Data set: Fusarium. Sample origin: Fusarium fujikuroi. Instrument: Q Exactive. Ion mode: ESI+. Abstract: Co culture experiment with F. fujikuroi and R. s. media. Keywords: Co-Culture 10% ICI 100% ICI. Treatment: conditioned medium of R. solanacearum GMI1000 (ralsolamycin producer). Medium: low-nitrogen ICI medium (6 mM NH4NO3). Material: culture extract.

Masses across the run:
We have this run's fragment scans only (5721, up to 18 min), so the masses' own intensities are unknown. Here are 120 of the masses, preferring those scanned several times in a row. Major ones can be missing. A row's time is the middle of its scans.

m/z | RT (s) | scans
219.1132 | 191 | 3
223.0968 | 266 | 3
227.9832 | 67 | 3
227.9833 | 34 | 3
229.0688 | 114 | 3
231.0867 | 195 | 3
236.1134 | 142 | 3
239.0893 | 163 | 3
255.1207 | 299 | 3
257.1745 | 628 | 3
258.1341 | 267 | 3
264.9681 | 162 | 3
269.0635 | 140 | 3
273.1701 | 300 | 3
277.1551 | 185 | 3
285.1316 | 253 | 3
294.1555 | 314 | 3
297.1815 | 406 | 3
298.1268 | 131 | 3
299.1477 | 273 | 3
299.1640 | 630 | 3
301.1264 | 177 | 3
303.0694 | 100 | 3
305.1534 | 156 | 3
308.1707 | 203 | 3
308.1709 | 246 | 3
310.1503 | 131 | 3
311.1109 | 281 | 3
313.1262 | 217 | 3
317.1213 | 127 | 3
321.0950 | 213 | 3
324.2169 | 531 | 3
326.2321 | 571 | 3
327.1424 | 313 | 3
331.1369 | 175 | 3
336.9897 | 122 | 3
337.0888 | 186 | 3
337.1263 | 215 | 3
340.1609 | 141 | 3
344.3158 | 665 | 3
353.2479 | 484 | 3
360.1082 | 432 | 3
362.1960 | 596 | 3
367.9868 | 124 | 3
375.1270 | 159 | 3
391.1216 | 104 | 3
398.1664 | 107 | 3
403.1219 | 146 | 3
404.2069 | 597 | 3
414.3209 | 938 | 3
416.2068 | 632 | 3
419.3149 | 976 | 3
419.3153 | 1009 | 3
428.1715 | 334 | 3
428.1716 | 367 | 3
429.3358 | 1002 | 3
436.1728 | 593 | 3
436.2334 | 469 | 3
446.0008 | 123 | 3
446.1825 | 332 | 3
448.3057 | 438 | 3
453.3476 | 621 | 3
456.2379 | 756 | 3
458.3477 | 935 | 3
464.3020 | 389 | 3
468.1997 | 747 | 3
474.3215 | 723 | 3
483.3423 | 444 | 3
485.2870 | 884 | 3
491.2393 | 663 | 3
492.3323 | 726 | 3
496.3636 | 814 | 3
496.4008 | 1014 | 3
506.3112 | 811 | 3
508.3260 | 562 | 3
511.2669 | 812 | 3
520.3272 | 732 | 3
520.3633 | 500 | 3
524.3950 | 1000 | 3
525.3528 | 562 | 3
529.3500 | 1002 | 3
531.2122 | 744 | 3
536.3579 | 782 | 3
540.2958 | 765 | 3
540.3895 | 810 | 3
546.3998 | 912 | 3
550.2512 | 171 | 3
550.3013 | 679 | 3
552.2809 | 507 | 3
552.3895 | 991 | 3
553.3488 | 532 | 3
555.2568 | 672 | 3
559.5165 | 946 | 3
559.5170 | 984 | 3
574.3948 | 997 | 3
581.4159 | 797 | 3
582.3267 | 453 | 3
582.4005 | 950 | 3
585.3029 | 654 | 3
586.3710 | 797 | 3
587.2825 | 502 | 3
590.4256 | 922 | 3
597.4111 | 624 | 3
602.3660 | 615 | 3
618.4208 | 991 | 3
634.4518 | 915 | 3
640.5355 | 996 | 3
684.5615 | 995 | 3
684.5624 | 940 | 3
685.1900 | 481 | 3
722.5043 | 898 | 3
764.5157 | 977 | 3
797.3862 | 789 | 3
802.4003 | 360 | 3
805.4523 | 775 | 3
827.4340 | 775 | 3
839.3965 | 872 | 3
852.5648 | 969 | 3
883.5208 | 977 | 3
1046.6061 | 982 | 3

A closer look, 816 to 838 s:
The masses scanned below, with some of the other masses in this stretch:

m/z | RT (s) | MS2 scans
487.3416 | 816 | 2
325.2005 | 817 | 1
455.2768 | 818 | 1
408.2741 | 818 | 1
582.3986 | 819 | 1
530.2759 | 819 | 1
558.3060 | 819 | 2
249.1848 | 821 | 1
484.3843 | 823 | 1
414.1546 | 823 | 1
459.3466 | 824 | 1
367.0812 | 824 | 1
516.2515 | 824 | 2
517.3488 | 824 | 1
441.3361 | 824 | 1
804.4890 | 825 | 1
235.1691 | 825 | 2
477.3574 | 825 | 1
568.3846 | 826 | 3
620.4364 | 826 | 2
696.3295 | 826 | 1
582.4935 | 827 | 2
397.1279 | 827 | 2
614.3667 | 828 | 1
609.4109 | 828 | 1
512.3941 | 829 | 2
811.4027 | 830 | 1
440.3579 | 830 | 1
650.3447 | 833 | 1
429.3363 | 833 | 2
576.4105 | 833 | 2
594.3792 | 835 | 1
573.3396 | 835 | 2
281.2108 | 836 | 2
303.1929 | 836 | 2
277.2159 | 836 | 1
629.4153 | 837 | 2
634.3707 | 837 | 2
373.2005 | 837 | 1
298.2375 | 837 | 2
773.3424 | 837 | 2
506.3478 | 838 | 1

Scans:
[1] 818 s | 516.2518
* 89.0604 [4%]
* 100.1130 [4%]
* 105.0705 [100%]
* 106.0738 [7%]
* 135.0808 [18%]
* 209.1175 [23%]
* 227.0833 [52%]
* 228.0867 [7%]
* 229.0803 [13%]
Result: Ion formula probably C29H39ClNO5+. Confidence 0.65.
Fragment ions: 105.0705: C8H9+; 135.0808: C9H11O+; 209.1175: C12H17O3+; 227.0833: C12H16ClO2+

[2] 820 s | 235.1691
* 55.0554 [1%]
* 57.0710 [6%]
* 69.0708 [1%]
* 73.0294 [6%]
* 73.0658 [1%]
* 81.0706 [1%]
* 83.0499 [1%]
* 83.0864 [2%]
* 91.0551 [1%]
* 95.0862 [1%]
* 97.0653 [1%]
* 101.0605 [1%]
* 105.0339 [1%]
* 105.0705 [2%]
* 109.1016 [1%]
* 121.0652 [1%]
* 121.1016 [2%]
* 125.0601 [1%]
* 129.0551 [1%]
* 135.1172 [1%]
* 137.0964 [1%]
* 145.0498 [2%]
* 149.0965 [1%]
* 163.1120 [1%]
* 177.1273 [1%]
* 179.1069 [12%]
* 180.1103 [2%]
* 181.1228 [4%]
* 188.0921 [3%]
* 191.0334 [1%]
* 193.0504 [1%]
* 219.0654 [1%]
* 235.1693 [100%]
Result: C15H23O2+; most likely C15H22O2 as [M+H]+. No structure assigned. Confidence 0.81.
Fragment ions: 57.0710: C4H9+; 69.0708: C5H9+; 73.0294: C3H5O2+; 73.0658: C4H9O+; 81.0706: C6H9+; 83.0499: C5H7O+; 83.0864: C6H11+; 91.0551: C7H7+; 95.0862: C7H11+; 97.0653: C6H9O+; 101.0605: C5H9O2+; 105.0339: C7H5O+; 105.0705: C8H9+; 109.1016: C8H13+; 121.0652: C8H9O+; 121.1016: C9H13+; 125.0601: C7H9O2+; 135.1172: C10H15+; 137.0964: C9H13O+ (C6H10O lost); 149.0965: C10H13O+ (C5H10O lost); 163.1120: C11H15O+ (C4H8O lost); 177.1273: C12H17O+ (C3H6O lost); 179.1069: C11H15O2+ (C4H8 lost); 181.1228: C11H17O2+ (C4H6 lost); 235.1693: precursor

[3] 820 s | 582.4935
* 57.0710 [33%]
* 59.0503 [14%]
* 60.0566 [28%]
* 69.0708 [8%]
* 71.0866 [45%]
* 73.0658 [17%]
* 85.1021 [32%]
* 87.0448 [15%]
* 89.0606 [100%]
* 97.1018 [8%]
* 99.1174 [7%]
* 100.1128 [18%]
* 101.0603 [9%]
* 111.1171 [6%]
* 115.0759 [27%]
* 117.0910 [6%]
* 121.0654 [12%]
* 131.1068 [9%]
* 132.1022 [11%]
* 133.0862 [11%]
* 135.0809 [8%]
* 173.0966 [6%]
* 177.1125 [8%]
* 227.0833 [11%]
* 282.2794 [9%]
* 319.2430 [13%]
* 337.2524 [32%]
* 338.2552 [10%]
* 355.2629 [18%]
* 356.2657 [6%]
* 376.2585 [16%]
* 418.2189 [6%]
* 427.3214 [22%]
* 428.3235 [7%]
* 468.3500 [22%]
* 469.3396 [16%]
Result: C31H68NO8+; most likely C31H64O8 as [M+NH4]+. No structure assigned. Confidence 0.76.
Fragment ions: 57.0710: C4H9+; 59.0503: C3H7O+; 69.0708: C5H9+; 71.0866: C5H11+; 73.0658: C4H9O+; 85.1021: C6H13+; 87.0448: C4H7O2+; 97.1018: C7H13+; 99.1174: C7H15+; 101.0603: C5H9O2+; 111.1171: C8H15+; 115.0759: C6H11O2+; 117.0910: C6H13O2+; 121.0654: C8H9O+; 131.1068: C7H15O2+; 135.0809: C9H11O+; 173.0966: C12H13O+; 282.2794: C18H36NO+
Structure candidates for C31H64O8 [M+NH4]+, most likely first: CCCCCCCCCCCCCCCCCOCCOCCOCCOCCOCCOCCOCCO 0.10; CCCCCCCCCCCCCCCOCC(C)OCC(C)OCCOCCOCCOCCOCCO 0.05; other 0.85

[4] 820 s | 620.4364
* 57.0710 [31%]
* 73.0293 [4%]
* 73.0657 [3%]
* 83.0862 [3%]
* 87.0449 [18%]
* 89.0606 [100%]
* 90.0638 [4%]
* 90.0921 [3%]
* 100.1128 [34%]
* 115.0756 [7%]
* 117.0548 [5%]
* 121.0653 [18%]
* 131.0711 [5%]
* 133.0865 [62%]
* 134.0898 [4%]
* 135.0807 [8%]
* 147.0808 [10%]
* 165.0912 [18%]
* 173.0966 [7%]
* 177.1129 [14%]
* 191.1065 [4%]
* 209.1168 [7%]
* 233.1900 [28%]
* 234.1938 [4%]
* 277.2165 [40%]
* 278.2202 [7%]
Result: Composition C32H62NO10+; not identified further. Confidence 1.00.
Fragment ions: 57.0710: C4H9+; 73.0293: C3H5O2+; 87.0449: C4H7O2+; 89.0606: C4H9O2+; 115.0756: C6H11O2+; 117.0548: C5H9O3+; 121.0653: C8H9O+; 131.0711: C6H11O3+; 133.0865: C6H13O3+; 135.0807: C9H11O+; 147.0808: C10H11O+; 165.0912: C10H13O2+; 173.0966: C12H13O+; 177.1129: C8H17O4+; 209.1168: C12H17O3+; 233.1900: C16H25O+; 277.2165: C18H29O2+

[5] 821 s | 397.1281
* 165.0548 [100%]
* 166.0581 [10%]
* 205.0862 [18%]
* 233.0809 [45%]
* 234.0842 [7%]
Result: C22H21O7+; most likely C22H20O7 as [M+H]+. No structure assigned. Confidence 0.78.
Fragment ions: 165.0548: C9H9O3+; 205.0862: C12H13O3+; 233.0809: C13H13O4+
Structure candidates for C22H20O7 [M+H]+, most likely first: CC=CC1=CC2=CC(=O)C(C)(OC(=O)c3c(C)cc(O)cc3OC)C(=O)C2=CO1 0.10; other 0.90

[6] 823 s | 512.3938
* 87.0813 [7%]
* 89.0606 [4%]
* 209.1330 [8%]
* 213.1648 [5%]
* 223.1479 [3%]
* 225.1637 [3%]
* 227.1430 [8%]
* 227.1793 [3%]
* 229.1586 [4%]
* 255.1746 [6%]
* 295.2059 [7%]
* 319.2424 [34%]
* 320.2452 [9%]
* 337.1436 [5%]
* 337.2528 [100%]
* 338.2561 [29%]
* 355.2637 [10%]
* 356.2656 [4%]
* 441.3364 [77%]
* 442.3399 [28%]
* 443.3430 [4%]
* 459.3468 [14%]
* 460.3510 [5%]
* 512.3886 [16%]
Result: Composition C29H54NO6+; not identified further.

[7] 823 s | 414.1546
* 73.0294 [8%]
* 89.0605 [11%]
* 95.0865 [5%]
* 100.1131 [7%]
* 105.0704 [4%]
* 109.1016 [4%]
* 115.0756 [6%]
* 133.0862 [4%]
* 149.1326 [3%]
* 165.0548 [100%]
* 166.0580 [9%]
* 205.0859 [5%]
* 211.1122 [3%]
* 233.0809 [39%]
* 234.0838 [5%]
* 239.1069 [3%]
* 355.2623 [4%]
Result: Appears at about the same time as scan 5, and the two masses fit one molecule, C22H20O7, as [M+H]+ there and [M+NH4]+ here. [M+NH4]+ of C22H20O7; a weak lead is CC=CC1=CC2=CC(=O)C(C)(OC(=O)c3c(C)cc(O)cc3OC)C(=O)C2=CO1 or something close to it. Confidence 0.50.
Fragment ions: 73.0294: C3H5O2+; 89.0605: C4H9O2+; 95.0865: C7H11+; 115.0756: C6H11O2+; 165.0548: C9H9O3+; 205.0859: C12H13O3+; 233.0809: C13H13O4+

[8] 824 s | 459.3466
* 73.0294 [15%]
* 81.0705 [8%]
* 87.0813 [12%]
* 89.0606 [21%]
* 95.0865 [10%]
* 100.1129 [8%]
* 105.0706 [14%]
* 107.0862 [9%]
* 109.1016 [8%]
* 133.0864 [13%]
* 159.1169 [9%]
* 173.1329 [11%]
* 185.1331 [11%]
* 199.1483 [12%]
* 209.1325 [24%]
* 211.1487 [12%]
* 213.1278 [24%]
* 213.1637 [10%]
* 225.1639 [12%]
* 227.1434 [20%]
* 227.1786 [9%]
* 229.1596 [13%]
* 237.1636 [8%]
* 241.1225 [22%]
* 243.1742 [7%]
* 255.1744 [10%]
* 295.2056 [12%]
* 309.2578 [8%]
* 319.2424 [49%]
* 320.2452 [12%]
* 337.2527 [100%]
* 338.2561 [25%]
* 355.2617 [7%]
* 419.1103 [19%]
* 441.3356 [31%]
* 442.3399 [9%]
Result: Ion formula probably C29H47O4+. Confidence 0.87.
Fragment ions: 73.0294: C3H5O2+; 81.0705: C6H9+; 87.0813: C5H11O+; 95.0865: C7H11+; 105.0706: C8H9+; 107.0862: C8H11+; 109.1016: C8H13+; 159.1169: C12H15+; 173.1329: C13H17+; 185.1331: C14H17+; 199.1483: C15H19+; 209.1325: C16H17+; 211.1487: C16H19+; 213.1278: C15H17O+; 213.1637: C16H21+; 225.1639: C17H21+; 227.1434: C16H19O+; 229.1596: C16H21O+; 237.1636: C18H21+; 241.1225: C16H17O2+; 243.1742: C17H23O+; 255.1744: C18H23O+; 309.2578: C23H33+; 441.3356: C29H45O3+ (H2O lost)

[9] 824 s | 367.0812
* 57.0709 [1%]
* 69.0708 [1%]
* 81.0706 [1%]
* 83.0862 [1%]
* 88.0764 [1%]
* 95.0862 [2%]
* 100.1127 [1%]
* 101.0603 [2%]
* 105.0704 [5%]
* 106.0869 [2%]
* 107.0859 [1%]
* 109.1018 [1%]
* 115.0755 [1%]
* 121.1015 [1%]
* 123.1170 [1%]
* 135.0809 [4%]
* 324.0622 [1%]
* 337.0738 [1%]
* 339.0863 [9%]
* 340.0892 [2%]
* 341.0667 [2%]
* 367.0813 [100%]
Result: Ion formula probably C20H15O7+.

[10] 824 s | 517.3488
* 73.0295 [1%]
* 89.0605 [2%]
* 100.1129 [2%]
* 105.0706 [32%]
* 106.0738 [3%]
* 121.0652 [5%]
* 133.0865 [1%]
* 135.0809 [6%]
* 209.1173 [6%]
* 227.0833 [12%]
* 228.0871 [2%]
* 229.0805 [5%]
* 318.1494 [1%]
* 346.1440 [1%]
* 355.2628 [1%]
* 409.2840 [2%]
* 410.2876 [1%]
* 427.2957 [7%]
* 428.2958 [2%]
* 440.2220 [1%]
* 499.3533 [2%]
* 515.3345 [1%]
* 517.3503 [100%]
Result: Likely CC(CCC(=O)OCCCCCO)C1CCC2C3C(O)CC4CC(O)CCC4(C)C3CC(O)C12C or a close isomer (C29H50O6, [M+Na]+). This ion alone may not settle the call. Confidence 0.80.
Fragment ions: 105.0706: C8H9+; 121.0652: C8H9O+; 135.0809: C9H11O+; 209.1173: C12H17O3+; 517.3503: precursor

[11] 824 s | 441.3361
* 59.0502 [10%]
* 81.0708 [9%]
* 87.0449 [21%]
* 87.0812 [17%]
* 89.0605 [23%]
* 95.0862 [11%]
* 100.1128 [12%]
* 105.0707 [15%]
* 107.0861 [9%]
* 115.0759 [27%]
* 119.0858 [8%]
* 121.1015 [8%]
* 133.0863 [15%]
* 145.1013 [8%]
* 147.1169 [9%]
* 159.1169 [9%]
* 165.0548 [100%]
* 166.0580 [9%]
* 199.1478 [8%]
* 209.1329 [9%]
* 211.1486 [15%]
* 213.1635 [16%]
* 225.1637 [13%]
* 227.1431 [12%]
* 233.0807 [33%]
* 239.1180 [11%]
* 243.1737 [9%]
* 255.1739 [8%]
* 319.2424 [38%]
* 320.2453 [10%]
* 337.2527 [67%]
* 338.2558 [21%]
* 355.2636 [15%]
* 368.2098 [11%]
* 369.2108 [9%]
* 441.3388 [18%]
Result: Ion formula probably C29H45O3+. Confidence 0.87.
Fragment ions: 59.0502: C3H7O+; 81.0708: C6H9+; 87.0449: C4H7O2+; 87.0812: C5H11O+; 95.0862: C7H11+; 105.0707: C8H9+; 107.0861: C8H11+; 115.0759: C6H11O2+; 119.0858: C9H11+; 121.1015: C9H13+; 145.1013: C11H13+; 147.1169: C11H15+; 159.1169: C12H15+; 165.0548: C9H9O3+; 199.1478: C15H19+; 209.1329: C16H17+; 211.1486: C16H19+; 213.1635: C16H21+; 225.1637: C17H21+; 227.1431: C16H19O+; 255.1739: C18H23O+; 337.2527: C24H33O+; 355.2636: C24H35O2+ (C5H10O lost); 441.3388: precursor

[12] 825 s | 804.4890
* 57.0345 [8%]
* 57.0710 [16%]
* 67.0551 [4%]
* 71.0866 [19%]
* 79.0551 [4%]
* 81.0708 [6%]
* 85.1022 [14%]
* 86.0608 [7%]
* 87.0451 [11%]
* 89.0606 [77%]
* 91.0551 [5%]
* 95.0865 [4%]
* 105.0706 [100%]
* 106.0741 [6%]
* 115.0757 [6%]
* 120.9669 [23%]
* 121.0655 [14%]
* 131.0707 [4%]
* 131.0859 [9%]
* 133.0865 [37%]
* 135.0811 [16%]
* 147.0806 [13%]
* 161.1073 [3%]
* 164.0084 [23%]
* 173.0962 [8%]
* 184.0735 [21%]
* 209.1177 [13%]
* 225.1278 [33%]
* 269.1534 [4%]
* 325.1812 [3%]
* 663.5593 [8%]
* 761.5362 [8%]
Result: Ion formula probably C44H70NO12+. Confidence 0.76.
Fragment ions: 57.0345: C3H5O+; 57.0710: C4H9+; 71.0866: C5H11+; 81.0708: C6H9+; 85.1022: C6H13+; 87.0451: C4H7O2+; 91.0551: C7H7+; 105.0706: C8H9+; 115.0757: C6H11O2+; 121.0655: C8H9O+; 131.0859: C10H11+; 135.0811: C9H11O+; 147.0806: C10H11O+; 173.0962: C12H13O+; 209.1177: C12H17O3+; 225.1278: C16H17O+

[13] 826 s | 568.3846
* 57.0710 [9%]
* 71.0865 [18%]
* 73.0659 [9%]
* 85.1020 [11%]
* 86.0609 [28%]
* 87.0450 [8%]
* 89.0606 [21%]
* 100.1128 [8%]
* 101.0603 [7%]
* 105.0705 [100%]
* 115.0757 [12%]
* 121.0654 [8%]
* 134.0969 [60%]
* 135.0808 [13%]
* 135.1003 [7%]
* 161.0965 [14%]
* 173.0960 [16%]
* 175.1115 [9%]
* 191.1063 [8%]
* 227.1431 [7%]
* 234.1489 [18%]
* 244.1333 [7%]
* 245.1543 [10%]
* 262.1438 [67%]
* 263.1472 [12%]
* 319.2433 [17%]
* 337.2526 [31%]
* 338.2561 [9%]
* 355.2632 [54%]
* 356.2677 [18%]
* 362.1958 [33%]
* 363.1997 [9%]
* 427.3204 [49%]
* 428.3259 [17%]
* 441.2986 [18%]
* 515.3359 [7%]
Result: Ion formula probably C31H54NO8+. This scan alone may not settle the call. Confidence 0.78.
Fragment ions: 71.0865: C5H11+; 73.0659: C4H9O+; 85.1020: C6H13+; 87.0450: C4H7O2+; 101.0603: C5H9O2+; 105.0705: C8H9+; 115.0757: C6H11O2+; 121.0654: C8H9O+; 135.0808: C9H11O+; 161.0965: C11H13O+; 173.0960: C12H13O+; 175.1115: C12H15O+; 191.1063: C12H15O2+; 227.1431: C16H19O+; 234.1489: C14H20NO2+; 244.1333: C15H18NO2+; 245.1543: C16H21O2+; 262.1438: C15H20NO3+; 427.3204: C28H43O3+; 515.3359: C31H47O6+ (2 H2O + NH3 lost)

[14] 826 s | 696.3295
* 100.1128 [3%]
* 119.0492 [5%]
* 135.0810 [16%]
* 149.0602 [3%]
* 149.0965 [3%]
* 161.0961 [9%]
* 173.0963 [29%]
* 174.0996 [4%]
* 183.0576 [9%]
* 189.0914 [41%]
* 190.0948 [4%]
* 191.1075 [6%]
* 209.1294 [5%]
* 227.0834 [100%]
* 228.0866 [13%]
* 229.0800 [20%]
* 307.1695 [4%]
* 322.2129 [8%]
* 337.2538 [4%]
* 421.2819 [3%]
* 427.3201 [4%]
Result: Ion formula probably C39H51ClNO8+. This spectrum alone may not be enough to confirm it. Confidence 0.52.
Fragment ions: 119.0492: C8H7O+; 135.0810: C9H11O+; 161.0961: C11H13O+; 173.0963: C12H13O+; 183.0576: C10H12ClO+; 189.0914: C12H13O2+; 191.1075: C12H15O2+; 227.0834: C12H16ClO2+

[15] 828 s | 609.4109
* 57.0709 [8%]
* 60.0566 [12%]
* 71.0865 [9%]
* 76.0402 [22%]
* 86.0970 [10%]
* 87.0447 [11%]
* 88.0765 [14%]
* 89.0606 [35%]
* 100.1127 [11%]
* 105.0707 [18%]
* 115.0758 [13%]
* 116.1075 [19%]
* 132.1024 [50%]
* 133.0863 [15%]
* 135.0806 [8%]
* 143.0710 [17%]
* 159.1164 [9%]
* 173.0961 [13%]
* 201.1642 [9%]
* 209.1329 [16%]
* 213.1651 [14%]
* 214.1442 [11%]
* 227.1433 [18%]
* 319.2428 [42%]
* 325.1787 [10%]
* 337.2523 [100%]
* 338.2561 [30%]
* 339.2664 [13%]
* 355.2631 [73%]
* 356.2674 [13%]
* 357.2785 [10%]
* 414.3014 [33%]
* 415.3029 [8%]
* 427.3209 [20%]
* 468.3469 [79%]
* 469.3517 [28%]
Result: Composition C33H57N2O8+; not identified further. Confidence 0.97.
Fragment ions: 57.0709: C4H9+; 71.0865: C5H11+; 76.0402: C2H6NO2+; 86.0970: C5H12N+; 87.0447: C4H7O2+; 88.0765: C4H10NO+; 100.1127: C6H14N+; 105.0707: C8H9+; 115.0758: C6H11O2+; 116.1075: C6H14NO+; 132.1024: C6H14NO2+; 135.0806: C9H11O+; 143.0710: C7H11O3+; 159.1164: C12H15+; 173.0961: C12H13O+; 201.1642: C15H21+; 209.1329: C16H17+; 213.1651: C16H21+; 214.1442: C11H20NO3+; 227.1433: C16H19O+; 319.2428: C24H31+; 339.2664: C19H35N2O3+; 355.2631: C24H35O2+; 357.2785: C24H37O2+; 414.3014: C26H40NO3+; 427.3209: C28H43O3+; 468.3469: C30H46NO3+

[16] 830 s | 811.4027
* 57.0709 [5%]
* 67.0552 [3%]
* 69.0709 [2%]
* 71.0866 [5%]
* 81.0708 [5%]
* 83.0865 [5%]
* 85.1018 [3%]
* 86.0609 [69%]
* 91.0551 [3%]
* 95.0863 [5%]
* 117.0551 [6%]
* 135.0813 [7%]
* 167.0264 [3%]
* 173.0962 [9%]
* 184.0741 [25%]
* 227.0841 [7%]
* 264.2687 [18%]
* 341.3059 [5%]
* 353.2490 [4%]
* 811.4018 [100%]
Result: Fragments with one fitting formula: 135.0813 C9H11O+, 117.0551 C5H9O3+, 95.0863 C7H11+, 86.0609 C4H8NO+, 83.0865 C6H11+, 81.0708 C6H9+.

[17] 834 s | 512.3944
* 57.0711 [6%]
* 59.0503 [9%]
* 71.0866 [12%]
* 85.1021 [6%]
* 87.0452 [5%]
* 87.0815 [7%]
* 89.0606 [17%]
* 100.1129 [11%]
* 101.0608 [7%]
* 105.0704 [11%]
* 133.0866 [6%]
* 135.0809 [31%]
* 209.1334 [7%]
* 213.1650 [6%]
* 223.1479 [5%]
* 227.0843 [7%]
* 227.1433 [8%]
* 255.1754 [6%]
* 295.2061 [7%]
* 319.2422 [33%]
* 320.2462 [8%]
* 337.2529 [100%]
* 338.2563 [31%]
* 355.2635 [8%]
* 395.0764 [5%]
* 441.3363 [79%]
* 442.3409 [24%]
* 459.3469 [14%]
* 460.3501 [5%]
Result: Elutes with scan 10, and the two masses fit one molecule, C29H50O6, as [M+Na]+ there and [M+NH4]+ here. The ion is then C29H54NO6+.

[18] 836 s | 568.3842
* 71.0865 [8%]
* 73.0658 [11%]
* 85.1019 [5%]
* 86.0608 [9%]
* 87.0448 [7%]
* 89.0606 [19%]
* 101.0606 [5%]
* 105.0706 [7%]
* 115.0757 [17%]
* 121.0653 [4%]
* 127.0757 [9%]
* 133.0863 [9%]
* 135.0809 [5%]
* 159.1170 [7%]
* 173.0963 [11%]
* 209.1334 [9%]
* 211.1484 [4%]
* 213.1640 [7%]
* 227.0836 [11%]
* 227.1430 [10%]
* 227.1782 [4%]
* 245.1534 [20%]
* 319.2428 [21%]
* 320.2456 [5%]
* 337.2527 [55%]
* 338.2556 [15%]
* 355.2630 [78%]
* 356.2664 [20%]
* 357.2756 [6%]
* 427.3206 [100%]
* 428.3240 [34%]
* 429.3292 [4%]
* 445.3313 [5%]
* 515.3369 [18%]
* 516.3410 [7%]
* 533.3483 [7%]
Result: C31H54NO8+; most likely C31H50O8 as [M+NH4]+. No structure assigned.

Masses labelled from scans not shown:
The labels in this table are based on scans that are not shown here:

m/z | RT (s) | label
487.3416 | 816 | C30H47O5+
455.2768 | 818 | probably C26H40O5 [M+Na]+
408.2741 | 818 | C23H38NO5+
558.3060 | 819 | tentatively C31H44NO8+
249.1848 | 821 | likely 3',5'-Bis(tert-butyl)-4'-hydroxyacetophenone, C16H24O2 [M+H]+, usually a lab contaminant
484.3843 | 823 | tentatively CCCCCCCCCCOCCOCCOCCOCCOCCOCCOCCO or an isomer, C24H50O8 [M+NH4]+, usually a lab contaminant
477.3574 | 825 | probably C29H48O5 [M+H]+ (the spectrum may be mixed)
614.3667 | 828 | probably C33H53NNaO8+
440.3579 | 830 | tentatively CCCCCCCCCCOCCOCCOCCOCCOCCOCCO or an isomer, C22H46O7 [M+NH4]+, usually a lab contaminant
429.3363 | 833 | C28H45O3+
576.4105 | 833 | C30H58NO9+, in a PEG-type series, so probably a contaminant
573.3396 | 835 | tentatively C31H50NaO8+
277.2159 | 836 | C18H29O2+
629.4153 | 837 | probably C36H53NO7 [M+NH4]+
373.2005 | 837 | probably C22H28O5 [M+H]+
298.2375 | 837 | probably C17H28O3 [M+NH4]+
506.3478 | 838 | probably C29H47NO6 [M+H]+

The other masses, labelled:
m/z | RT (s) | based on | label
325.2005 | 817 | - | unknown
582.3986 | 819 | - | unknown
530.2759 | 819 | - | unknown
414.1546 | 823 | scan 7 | tentatively CC=CC1=CC2=CC(=O)C(C)(OC(=O)c3c(C)cc(O)cc3OC)C(=O)C2=CO1 or an isomer, C22H20O7 [M+NH4]+
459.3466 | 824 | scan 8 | tentatively C29H47O4+
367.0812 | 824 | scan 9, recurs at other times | tentatively C20H15O7+ (perhaps background, or a peak's tail)
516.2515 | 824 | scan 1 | tentatively C29H39ClNO5+
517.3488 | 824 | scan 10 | likely CC(CCC(=O)OCCCCCO)C1CCC2C3C(O)CC4CC(O)CCC4(C)C3CC(O)C12C or an isomer, C29H50O6 [M+Na]+
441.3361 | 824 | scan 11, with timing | probably [M+H-2H2O]+ of the molecule that gives 477.3574 (C29H48O5)
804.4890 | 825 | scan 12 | tentatively C44H70NO12+
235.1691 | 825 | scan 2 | probably C15H22O2 [M+H]+
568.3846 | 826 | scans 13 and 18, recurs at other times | probably C31H50O8 [M+NH4]+ (perhaps background, or a peak's tail)
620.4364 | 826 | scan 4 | C32H62NO10+, in a PEG-type series, so probably a contaminant
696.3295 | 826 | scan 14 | tentatively C39H51ClNO8+
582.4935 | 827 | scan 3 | probably C31H64O8 [M+NH4]+
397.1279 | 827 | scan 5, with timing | probably [M+H]+ of the molecule that gives 414.1546 (C22H20O7)
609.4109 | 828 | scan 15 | C33H57N2O8+
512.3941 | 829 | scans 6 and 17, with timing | probably [M+NH4]+ of the molecule that gives 517.3488 (C29H50O6)
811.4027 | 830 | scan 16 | unknown
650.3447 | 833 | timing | probably [M+K]+ of the molecule that gives 629.4153 (C36H53NO7)
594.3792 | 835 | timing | probably [M+H-H2O]+ of the molecule that gives 629.4153 (C36H53NO7)
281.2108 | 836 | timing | probably [M+H]+ of the molecule that gives 298.2375 (C17H28O3)
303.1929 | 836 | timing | probably [M+Na]+ of the molecule that gives 298.2375 (C17H28O3)
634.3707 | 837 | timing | probably [M+Na]+ of the molecule that gives 629.4153 (C36H53NO7)
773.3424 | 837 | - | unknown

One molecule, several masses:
- At 823 s, 2 masses probably come from one molecule, tentatively CC=CC1=CC2=CC(=O)C(C)(OC(=O)c3c(C)cc(O)cc3OC)C(=O)C2=CO1 or an isomer (C22H20O7): 414.1546 [M+NH4]+ and 397.1279 [M+H]+.
- At 824 s, 2 masses probably come from one molecule, likely CC(CCC(=O)OCCCCCO)C1CCC2C3C(O)CC4CC(O)CCC4(C)C3CC(O)C12C or an isomer (C29H50O6): 517.3488 [M+Na]+ and 512.3941 [M+NH4]+.
- At 825 s, 2 masses probably come from one molecule, C29H48O5: 477.3574 [M+H]+ and 441.3361 [M+H-2H2O]+.
- At 837 s, 4 masses probably come from one molecule, C36H53NO7: 629.4153 [M+NH4]+, 634.3707 [M+Na]+, 650.3447 [M+K]+ and 594.3792 [M+H-H2O]+.
- At 837 s, 3 masses probably come from one molecule, C17H28O3: 298.2375 [M+NH4]+, 281.2108 [M+H]+ and 303.1929 [M+Na]+.